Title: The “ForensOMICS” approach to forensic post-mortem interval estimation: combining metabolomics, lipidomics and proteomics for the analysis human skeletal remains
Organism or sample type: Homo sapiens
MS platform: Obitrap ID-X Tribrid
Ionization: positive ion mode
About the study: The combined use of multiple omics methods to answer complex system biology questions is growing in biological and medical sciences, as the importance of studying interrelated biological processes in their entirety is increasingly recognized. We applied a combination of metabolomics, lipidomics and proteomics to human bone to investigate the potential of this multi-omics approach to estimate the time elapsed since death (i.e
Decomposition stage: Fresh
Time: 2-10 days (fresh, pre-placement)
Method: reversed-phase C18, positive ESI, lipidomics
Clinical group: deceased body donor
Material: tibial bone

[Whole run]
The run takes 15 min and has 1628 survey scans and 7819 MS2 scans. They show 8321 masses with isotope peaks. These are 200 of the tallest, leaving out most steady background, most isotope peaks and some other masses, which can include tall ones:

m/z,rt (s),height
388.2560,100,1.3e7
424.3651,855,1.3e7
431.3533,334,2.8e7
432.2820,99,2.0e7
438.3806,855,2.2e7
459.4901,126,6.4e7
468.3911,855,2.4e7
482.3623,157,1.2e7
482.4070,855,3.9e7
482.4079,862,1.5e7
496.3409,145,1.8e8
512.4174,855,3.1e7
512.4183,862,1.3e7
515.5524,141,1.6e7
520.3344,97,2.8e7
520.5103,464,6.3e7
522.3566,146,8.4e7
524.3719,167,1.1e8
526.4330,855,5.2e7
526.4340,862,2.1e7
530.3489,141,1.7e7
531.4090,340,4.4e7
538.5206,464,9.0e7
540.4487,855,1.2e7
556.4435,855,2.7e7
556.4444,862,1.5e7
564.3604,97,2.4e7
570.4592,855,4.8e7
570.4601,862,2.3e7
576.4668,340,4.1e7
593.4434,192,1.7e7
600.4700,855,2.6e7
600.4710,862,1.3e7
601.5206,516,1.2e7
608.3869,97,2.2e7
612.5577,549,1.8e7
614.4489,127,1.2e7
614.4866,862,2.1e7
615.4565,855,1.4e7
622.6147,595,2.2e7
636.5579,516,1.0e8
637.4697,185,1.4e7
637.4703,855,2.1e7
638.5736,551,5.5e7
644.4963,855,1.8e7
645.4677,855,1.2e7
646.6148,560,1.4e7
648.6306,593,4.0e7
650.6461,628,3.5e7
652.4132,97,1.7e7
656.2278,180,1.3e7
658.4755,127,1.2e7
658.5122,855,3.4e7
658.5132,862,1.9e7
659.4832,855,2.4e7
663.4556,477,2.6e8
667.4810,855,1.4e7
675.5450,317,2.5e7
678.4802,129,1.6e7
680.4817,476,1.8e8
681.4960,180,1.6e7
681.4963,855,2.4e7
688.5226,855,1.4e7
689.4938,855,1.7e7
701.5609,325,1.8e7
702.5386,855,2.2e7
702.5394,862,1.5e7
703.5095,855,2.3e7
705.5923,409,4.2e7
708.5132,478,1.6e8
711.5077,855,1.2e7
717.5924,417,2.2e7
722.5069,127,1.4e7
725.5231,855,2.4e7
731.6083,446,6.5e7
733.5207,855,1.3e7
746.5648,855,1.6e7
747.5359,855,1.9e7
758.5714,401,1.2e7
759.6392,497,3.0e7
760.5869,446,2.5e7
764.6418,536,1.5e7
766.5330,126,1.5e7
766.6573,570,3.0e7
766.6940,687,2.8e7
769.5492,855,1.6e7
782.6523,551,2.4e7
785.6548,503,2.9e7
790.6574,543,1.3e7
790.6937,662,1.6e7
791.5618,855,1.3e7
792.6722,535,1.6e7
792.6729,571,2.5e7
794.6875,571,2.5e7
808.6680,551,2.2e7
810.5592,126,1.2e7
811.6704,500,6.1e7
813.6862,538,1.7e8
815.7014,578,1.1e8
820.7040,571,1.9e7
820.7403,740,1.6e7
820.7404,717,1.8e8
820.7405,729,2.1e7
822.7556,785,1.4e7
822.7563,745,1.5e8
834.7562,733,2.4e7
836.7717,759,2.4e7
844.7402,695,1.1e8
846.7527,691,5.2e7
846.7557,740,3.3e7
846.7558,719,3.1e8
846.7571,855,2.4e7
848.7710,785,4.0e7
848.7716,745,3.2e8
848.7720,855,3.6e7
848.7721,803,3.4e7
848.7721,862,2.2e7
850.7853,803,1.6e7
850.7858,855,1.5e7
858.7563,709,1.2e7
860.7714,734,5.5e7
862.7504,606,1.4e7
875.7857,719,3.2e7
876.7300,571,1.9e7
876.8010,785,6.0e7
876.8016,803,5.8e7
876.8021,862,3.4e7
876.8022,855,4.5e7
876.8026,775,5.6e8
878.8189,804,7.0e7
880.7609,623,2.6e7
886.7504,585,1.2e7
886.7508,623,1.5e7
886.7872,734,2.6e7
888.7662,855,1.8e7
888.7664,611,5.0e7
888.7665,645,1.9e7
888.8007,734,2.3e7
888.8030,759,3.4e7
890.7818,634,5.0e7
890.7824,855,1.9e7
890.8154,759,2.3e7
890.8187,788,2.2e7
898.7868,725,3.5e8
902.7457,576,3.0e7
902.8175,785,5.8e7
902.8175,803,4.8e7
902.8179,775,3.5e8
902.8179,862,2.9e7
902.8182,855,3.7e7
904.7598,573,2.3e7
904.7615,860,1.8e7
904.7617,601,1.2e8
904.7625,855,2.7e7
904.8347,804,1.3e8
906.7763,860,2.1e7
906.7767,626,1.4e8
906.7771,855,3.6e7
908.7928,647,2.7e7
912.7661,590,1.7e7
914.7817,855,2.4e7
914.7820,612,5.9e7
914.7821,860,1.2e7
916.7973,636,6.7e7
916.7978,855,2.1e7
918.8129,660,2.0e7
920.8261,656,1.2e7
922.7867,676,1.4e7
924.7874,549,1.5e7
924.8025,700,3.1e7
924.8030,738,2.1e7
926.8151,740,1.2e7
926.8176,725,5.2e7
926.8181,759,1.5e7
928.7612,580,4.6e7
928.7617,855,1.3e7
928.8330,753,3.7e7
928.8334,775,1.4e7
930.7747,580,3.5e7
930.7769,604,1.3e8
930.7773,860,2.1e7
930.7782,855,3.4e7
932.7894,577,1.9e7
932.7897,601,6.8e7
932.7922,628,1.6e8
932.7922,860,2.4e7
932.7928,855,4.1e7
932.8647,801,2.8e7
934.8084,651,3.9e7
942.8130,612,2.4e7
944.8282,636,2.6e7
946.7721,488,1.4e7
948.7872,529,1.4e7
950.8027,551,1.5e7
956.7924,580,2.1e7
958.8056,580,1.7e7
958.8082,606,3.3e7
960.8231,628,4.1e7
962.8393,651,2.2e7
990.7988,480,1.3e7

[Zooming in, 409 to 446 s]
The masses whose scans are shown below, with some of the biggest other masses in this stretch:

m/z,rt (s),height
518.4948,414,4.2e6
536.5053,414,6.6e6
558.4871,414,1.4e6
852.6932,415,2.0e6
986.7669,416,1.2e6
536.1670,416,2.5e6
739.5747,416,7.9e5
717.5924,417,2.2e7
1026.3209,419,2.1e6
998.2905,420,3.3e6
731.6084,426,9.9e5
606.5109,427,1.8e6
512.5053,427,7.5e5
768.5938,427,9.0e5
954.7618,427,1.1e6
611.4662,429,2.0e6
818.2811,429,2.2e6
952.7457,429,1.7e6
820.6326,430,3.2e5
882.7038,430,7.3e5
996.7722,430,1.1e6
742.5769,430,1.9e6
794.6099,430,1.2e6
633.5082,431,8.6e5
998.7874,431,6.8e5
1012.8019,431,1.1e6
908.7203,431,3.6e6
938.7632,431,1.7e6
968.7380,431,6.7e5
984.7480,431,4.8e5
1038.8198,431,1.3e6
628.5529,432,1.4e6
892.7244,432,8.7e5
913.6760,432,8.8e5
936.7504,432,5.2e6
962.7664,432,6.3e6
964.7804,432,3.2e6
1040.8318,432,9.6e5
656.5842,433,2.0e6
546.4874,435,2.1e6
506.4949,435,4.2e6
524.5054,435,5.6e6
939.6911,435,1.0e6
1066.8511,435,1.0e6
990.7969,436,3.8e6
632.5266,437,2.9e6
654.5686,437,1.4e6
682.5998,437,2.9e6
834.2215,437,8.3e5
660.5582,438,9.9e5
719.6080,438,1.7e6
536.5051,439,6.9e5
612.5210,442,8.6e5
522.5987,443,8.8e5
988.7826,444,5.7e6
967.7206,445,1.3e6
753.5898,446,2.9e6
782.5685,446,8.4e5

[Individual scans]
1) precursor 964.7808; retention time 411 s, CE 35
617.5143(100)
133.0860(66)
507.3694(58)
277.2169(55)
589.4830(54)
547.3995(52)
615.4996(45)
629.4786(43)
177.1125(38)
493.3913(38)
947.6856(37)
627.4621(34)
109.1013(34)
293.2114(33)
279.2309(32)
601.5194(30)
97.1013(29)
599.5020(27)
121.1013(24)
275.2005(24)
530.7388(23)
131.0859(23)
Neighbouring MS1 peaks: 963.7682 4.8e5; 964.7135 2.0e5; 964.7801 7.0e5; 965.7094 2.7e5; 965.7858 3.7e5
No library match. No formula scored well. By mass alone: 131.0859 C10H11+, 121.1013 C9H13+, 109.1013 C8H13+, 97.1013 C7H13+.

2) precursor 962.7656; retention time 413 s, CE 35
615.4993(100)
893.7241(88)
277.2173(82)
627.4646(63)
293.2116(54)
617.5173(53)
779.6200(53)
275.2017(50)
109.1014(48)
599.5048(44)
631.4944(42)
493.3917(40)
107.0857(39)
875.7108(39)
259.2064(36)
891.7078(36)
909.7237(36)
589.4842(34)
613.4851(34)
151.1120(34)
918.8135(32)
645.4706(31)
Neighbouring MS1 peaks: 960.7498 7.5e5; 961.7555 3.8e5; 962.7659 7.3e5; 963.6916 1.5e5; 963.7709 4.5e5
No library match. No formula scored well. By mass alone: 151.1120 C10H15O+, 109.1014 C8H13+, 107.0857 C8H11+.

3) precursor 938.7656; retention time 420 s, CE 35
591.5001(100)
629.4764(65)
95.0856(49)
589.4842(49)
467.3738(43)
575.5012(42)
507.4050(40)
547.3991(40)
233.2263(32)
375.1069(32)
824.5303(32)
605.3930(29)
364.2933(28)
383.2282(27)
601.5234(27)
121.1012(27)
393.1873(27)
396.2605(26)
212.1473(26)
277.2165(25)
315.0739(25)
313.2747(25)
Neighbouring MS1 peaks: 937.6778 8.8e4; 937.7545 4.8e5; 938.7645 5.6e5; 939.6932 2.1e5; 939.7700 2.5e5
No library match. No formula scored well. By mass alone: 121.1012 C9H13+, 95.0856 C7H11+.

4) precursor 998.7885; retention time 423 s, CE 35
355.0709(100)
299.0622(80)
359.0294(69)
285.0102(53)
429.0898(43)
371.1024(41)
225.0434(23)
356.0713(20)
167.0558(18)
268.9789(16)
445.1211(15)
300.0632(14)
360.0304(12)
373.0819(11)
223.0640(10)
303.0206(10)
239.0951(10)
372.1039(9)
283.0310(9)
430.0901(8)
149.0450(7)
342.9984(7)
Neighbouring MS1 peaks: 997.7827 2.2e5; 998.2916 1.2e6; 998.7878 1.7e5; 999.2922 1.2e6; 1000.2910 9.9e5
Reads as siloxane background ion. Estimated probability 0.95. The spectrum may be mixed.

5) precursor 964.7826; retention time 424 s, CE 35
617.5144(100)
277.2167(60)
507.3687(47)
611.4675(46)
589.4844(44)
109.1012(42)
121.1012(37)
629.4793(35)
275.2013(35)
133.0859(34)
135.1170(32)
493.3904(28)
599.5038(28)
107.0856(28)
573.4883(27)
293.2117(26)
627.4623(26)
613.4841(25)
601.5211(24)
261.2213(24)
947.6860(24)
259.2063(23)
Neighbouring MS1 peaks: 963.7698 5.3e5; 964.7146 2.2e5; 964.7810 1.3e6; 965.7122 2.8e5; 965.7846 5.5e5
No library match. No formula scored well. By mass alone: 135.1170 C10H15+, 121.1012 C9H13+, 109.1012 C8H13+, 107.0856 C8H11+.

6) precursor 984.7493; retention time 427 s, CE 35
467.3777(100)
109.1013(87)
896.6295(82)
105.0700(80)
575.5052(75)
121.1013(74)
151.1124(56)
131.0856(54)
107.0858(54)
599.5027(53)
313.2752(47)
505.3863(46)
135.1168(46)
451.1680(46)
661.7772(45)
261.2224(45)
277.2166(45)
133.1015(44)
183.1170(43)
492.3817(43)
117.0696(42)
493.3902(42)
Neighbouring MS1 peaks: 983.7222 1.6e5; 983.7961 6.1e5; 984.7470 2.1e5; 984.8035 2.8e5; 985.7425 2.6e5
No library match. No formula scored well. By mass alone: 151.1124 C10H15O+, 135.1168 C10H15+, 131.0856 C10H11+, 121.1013 C9H13+, 117.0696 C9H9+, 109.1013 C8H13+, 107.0858 C8H11+, 105.0700 C8H9+. The spectrum may be mixed.

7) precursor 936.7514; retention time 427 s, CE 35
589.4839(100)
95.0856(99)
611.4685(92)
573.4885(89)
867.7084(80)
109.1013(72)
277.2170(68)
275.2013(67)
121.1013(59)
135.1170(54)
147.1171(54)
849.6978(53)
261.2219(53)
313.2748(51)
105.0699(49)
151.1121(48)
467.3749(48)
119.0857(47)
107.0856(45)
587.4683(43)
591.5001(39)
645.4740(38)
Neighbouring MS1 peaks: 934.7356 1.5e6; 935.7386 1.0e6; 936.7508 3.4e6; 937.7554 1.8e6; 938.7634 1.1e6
Tentative composition C55H102NO10+. Estimated probability 0.65.
Peak assignments:
  95.0856 = C7H11+
  105.0699 = C8H9+
  107.0856 = C8H11+
  109.1013 = C8H13+
  119.0857 = C9H11+
  121.1013 = C9H13+
  135.1170 = C10H15+
  147.1171 = C11H15+
  151.1121 = C10H15O+
  261.2219 = C18H29O+
  275.2013 = C18H27O2+
  277.2170 = C18H29O2+
  313.2748 = C19H37O3+
  467.3749 = C28H51O5+
  573.4885 = C37H65O4+
  587.4683 = C37H63O5+
  589.4839 = C37H65O5+
  591.5001 = C37H67O5+

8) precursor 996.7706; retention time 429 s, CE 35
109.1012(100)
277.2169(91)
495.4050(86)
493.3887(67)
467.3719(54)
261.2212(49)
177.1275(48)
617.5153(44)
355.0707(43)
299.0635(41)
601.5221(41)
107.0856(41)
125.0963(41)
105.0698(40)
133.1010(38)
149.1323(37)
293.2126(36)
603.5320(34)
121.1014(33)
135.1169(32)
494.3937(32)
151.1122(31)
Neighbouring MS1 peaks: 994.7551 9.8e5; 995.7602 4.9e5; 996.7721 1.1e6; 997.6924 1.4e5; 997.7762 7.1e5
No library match. No formula scored well. By mass alone: 151.1122 C10H15O+, 149.1323 C11H17+, 135.1169 C10H15+, 125.0963 C8H13O+, 121.1014 C9H13+, 109.1012 C8H13+, 107.0856 C8H11+, 105.0698 C8H9+.

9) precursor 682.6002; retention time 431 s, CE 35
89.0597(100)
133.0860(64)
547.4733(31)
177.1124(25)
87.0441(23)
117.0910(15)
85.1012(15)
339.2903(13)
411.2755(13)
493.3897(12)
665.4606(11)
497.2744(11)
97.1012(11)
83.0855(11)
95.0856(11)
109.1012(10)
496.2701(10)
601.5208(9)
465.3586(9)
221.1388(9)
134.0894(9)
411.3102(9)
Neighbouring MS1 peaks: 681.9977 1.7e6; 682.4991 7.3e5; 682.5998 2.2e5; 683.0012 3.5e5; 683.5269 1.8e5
Ion C41H80NO6+, likely [M+NH4]+ of C41H76O6; structure open. Estimated probability 0.85. The spectrum may be mixed.
Peak assignments:
  83.0855 = C6H11+
  85.1012 = C6H13+
  87.0441 = C4H7O2+
  95.0856 = C7H11+
  97.1012 = C7H13+
  109.1012 = C8H13+
  117.0910 = C6H13O2+
  339.2903 = C21H39O3+
  411.3102 = C24H43O5+
  601.5208 = C39H69O4+

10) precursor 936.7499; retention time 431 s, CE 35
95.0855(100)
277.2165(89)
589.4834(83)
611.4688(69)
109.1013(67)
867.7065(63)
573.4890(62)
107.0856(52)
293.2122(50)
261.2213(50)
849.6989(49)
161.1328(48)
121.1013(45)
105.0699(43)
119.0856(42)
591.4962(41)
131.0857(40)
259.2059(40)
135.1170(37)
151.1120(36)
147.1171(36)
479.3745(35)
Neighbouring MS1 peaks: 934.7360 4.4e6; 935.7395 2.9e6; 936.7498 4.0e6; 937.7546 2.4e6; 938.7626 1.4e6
Tentative composition C55H102NO10+. Estimated probability 0.65.
Peak assignments:
  95.0855 = C7H11+
  105.0699 = C8H9+
  107.0856 = C8H11+
  109.1013 = C8H13+
  119.0856 = C9H11+
  121.1013 = C9H13+
  131.0857 = C10H11+
  135.1170 = C10H15+
  147.1171 = C11H15+
  151.1120 = C10H15O+
  161.1328 = C12H17+
  259.2059 = C18H27O+
  261.2213 = C18H29O+
  277.2165 = C18H29O2+
  293.2122 = C18H29O3+
  479.3745 = C29H51O5+
  573.4890 = C37H65O4+
  589.4834 = C37H65O5+

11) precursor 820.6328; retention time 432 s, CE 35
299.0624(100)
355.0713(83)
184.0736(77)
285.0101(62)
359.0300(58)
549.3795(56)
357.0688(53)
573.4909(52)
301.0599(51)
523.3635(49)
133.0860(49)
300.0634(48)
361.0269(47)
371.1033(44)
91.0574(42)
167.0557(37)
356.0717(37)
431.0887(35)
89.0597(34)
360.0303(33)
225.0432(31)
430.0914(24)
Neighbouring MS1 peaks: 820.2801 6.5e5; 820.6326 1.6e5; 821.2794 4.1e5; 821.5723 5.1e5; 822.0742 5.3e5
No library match. No formula scored well. By mass alone: 89.0597 C4H9O2+. Possible markers: 89.0597 (polyethylene glycol unit). The spectrum may be mixed.

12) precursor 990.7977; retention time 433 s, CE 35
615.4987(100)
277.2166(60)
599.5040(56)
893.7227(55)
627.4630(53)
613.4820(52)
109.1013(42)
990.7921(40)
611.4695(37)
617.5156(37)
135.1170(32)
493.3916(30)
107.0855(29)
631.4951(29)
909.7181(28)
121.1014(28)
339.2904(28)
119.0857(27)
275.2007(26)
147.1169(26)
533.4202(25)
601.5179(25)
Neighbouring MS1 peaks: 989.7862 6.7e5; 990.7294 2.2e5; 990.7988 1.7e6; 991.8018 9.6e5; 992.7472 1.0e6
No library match. No formula scored well. By mass alone: 147.1169 C11H15+, 135.1170 C10H15+, 121.1014 C9H13+, 119.0857 C9H11+, 109.1013 C8H13+, 107.0855 C8H11+.

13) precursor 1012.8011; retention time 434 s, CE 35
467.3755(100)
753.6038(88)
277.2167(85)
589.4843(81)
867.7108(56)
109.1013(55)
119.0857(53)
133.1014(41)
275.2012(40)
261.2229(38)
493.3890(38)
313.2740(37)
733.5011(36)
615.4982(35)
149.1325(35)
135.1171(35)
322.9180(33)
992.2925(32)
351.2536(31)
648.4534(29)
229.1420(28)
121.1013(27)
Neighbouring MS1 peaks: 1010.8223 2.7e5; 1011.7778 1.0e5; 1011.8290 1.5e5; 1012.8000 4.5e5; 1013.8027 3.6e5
Tentative composition C58H110NO12+. A better scan would help confirm this. Estimated probability 0.75.
Peak assignments:
  109.1013 = C8H13+
  119.0857 = C9H11+
  121.1013 = C9H13+
  135.1171 = C10H15+
  149.1325 = C11H17+
  275.2012 = C18H27O2+
  277.2167 = C18H29O2+
  313.2740 = C19H37O3+
  351.2536 = C21H35O4+
  467.3755 = C31H49NO2+•
  493.3890 = C30H53O5+
  589.4843 = C37H65O5+

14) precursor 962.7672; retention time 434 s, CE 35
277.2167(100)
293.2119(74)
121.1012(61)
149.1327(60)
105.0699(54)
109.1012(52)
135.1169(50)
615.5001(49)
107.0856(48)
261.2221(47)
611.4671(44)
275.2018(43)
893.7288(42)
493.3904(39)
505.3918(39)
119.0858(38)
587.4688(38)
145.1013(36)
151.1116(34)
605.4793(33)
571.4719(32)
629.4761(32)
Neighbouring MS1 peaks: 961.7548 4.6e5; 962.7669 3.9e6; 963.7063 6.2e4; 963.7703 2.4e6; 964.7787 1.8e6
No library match. No formula scored well. By mass alone: 151.1116 C10H15O+, 149.1327 C11H17+, 145.1013 C11H13+, 135.1169 C10H15+, 121.1012 C9H13+, 119.0858 C9H11+, 109.1012 C8H13+, 107.0856 C8H11+, 105.0699 C8H9+.

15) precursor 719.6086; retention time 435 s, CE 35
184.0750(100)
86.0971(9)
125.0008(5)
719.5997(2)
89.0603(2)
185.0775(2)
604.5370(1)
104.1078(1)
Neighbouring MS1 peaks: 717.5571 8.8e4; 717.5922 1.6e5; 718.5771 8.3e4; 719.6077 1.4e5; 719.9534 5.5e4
Ion C40H84N2O6P+, likely [M+H]+ of C40H83N2O6P; structure open. Estimated probability 0.89. Class: Sphingolipids.
Peak assignments:
  86.0971 = C5H12N+
  125.0008 = C2H6O4P+
  184.0750 = C12H10NO+
  719.5997 = precursor

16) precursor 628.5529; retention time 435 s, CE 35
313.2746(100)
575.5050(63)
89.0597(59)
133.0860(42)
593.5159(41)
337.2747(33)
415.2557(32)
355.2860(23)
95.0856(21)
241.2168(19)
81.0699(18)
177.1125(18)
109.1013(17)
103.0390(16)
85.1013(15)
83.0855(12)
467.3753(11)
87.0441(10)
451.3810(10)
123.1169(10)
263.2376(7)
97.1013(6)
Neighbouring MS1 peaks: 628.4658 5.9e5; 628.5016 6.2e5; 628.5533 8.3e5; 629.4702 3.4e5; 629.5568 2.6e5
Tentative composition C37H74NO6+. The spectrum may be mixed.
Peak assignments:
  81.0699 = C6H9+
  83.0855 = C6H11+
  85.1013 = C6H13+
  87.0441 = C4H7O2+
  95.0856 = C7H11+
  97.1013 = C7H13+
  103.0390 = C4H7O3+
  109.1013 = C8H13+
  123.1169 = C9H15+
  241.2168 = C15H29O2+
  263.2376 = C18H31O+
  313.2746 = C19H37O3+
  337.2747 = C21H37O3+
  575.5050 = C37H67O4+
  593.5159 = C37H69O5+

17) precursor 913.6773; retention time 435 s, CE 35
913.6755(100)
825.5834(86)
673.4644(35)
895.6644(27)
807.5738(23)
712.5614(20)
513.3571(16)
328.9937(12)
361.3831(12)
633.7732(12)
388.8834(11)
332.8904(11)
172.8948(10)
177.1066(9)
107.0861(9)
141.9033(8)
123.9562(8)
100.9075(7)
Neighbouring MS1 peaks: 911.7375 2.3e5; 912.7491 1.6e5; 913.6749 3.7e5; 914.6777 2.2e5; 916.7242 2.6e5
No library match. No formula scored well. Losses from the precursor: H2O to 895.6644. By mass alone: 107.0861 C8H11+.

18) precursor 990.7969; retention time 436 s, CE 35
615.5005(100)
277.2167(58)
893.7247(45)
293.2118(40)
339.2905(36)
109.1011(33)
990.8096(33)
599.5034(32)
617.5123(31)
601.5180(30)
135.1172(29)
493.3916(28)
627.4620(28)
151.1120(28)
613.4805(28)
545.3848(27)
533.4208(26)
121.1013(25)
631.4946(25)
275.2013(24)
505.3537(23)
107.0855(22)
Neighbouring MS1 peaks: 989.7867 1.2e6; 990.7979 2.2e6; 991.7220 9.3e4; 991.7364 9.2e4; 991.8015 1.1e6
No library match. No formula scored well. By mass alone: 151.1120 C10H15O+, 135.1172 C10H15+, 121.1013 C9H13+, 109.1011 C8H13+, 107.0855 C8H11+.

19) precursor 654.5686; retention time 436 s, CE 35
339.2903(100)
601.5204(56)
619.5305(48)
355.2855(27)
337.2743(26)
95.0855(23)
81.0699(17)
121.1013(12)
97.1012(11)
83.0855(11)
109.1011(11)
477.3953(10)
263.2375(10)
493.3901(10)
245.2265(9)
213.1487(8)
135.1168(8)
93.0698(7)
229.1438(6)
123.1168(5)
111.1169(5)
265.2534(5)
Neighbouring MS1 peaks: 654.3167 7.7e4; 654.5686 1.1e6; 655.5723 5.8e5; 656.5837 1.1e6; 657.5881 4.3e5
Tentative composition C39H76NO6+.
Peak assignments:
  81.0699 = C6H9+
  83.0855 = C6H11+
  93.0698 = C7H9+
  95.0855 = C7H11+
  97.1012 = C7H13+
  109.1011 = C8H13+
  111.1169 = C8H15+
  121.1013 = C9H13+
  123.1168 = C9H15+
  135.1168 = C10H15+
  213.1487 = C12H21O3+
  229.1438 = C12H21O4+
  245.2265 = C18H29+
  263.2375 = C18H31O+
  265.2534 = C18H33O+
  337.2743 = C21H37O3+
  339.2903 = C21H39O3+
  355.2855 = C21H39O4+
  601.5204 = C39H69O4+
  619.5305 = C39H71O5+

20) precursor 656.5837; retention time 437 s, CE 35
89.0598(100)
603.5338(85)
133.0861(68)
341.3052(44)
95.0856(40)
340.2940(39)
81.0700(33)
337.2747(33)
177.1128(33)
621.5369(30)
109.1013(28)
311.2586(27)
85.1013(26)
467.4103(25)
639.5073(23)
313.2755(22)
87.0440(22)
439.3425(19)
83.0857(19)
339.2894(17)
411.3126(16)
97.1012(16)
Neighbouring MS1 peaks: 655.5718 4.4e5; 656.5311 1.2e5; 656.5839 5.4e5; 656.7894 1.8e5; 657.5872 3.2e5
Tentative composition C39H78NO6+. Estimated probability 0.54.
Peak assignments:
  81.0700 = C6H9+
  83.0857 = C6H11+
  85.1013 = C6H13+
  87.0440 = C4H7O2+
  95.0856 = C7H11+
  97.1012 = C7H13+
  109.1013 = C8H13+
  311.2586 = C19H35O3+
  313.2755 = C22H35N+•
  337.2747 = C21H37O3+
  339.2894 = C21H39O3+
  341.3052 = C21H41O3+
  467.4103 = C29H55O4+
  603.5338 = C39H71O4+

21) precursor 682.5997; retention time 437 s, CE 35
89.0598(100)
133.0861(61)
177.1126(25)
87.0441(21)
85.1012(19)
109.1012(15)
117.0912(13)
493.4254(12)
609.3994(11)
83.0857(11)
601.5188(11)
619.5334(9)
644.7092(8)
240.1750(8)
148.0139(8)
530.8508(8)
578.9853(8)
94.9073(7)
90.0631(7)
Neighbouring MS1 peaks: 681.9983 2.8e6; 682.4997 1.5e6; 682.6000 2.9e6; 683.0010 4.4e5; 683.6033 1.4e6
Ion C41H80NO6+, likely [M+NH4]+ of C41H76O6; structure open. Estimated probability 0.85. The spectrum may be mixed.
Peak assignments:
  83.0857 = C6H11+
  85.1012 = C6H13+
  87.0441 = C4H7O2+
  109.1012 = C8H13+
  117.0912 = C6H13O2+
  240.1750 = C17H22N+
  493.4254 = C31H57O4+
  601.5188 = C39H69O4+

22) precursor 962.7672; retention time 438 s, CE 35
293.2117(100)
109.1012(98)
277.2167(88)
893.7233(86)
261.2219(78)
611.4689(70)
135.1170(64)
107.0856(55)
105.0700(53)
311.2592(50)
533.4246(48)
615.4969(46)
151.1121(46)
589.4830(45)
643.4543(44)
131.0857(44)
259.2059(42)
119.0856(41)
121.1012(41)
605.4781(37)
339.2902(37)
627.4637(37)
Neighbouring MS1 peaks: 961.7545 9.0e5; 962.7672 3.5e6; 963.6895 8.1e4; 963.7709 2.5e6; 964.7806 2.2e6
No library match. No formula scored well. By mass alone: 151.1121 C10H15O+, 135.1170 C10H15+, 131.0857 C10H11+, 121.1012 C9H13+, 119.0856 C9H11+, 109.1012 C8H13+, 107.0856 C8H11+, 105.0700 C8H9+.

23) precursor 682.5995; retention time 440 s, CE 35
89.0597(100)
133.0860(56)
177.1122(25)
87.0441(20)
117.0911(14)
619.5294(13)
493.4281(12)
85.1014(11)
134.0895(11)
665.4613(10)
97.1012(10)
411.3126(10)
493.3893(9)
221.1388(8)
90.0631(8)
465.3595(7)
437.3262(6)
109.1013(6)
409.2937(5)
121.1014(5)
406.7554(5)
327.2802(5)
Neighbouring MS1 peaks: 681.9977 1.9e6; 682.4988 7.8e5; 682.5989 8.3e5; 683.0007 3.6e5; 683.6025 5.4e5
Ion C41H80NO6+, likely [M+NH4]+ of C41H76O6; structure open. Estimated probability 0.87. The spectrum may be mixed.
Peak assignments:
  85.1014 = C6H13+
  87.0441 = C4H7O2+
  97.1012 = C7H13+
  109.1013 = C8H13+
  117.0911 = C6H13O2+
  121.1014 = C9H13+
  619.5294 = C39H71O5+

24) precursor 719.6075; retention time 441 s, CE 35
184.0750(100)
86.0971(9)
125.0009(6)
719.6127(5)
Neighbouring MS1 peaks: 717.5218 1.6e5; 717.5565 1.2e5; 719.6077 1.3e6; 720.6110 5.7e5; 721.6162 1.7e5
Ion C40H84N2O6P+, likely [M+H]+ of C40H83N2O6P; structure open. Estimated probability 0.89. Class: Sphingolipids.
Peak assignments:
  86.0971 = C5H12N+
  125.0009 = C2H6O4P+
  184.0750 = C12H10NO+
  719.6127 = precursor

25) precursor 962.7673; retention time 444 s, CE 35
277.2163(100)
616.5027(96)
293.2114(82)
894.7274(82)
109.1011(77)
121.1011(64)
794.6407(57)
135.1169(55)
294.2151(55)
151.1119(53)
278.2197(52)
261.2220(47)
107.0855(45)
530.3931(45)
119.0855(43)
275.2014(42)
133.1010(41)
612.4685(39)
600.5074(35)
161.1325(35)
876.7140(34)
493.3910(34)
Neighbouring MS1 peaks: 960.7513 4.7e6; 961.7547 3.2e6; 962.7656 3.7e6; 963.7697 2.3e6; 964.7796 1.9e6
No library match. No formula scored well. By mass alone: 161.1325 C12H17+, 151.1119 C10H15O+, 135.1169 C10H15+, 121.1011 C9H13+, 119.0855 C9H11+, 109.1011 C8H13+, 107.0855 C8H11+.

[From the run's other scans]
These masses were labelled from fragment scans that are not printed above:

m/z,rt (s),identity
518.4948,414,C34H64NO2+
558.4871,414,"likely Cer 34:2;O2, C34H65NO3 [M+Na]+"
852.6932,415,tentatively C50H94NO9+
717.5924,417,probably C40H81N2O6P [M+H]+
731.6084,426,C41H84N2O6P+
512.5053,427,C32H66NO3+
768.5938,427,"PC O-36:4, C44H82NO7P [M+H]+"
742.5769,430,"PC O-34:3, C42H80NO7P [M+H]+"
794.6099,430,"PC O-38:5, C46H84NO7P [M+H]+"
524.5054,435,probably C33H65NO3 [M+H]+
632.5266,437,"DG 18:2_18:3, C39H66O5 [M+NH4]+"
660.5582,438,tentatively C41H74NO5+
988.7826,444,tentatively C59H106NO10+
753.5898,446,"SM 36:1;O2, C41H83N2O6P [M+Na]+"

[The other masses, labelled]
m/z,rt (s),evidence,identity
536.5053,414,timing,probably [M+H]+ of the molecule that gives 558.4871 (likely Cer 34:2;O2)
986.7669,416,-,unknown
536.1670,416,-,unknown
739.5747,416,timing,probably [M+Na]+ of the molecule that gives 717.5924 (C40H81N2O6P)
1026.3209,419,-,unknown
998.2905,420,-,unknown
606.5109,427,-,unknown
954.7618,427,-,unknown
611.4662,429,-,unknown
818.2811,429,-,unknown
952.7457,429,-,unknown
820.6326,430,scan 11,unknown
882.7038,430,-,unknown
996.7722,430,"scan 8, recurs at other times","unknown (perhaps background, or a peak's tail)"
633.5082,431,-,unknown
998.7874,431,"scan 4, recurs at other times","probably a siloxane background ion (perhaps background, or a peak's tail)"
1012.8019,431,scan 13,tentatively C58H110NO12+
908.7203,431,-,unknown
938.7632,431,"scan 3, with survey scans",probably an isotope peak of 936.7504
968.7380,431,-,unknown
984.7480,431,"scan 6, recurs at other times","unknown (perhaps background, or a peak's tail)"
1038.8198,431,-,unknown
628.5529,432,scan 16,tentatively C37H74NO6+ (the spectrum may be mixed)
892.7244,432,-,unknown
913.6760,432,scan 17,unknown
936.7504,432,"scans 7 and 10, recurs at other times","tentatively C55H102NO10+ (perhaps background, or a peak's tail)"
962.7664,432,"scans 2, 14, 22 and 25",unknown
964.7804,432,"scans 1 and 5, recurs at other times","unknown (perhaps background, or a peak's tail)"
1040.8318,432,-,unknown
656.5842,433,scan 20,tentatively C39H78NO6+
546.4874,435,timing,probably [M+Na]+ of the molecule that gives 524.5054 (C33H65NO3)
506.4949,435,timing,probably [M+H-H2O]+ of the molecule that gives 524.5054 (C33H65NO3)
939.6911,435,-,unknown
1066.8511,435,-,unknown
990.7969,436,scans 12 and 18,unknown
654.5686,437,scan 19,tentatively C39H76NO6+
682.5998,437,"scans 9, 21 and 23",probably C41H76O6 [M+NH4]+ (the spectrum may be mixed)
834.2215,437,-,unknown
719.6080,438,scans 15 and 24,probably C40H83N2O6P [M+H]+
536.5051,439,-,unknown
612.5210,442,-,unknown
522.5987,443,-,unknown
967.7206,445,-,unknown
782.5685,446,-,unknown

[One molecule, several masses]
- At 414 s, 2 masses probably come from one molecule, likely Cer 34:2;O2 (C34H65NO3): 558.4871 [M+Na]+ and 536.5053 [M+H]+.
- At 417 s, 2 masses probably come from one molecule, C40H81N2O6P: 717.5924 [M+H]+ and 739.5747 [M+Na]+.
- At 435 s, 3 masses probably come from one molecule, C33H65NO3: 524.5054 [M+H]+, 546.4874 [M+Na]+ and 506.4949 [M+H-H2O]+.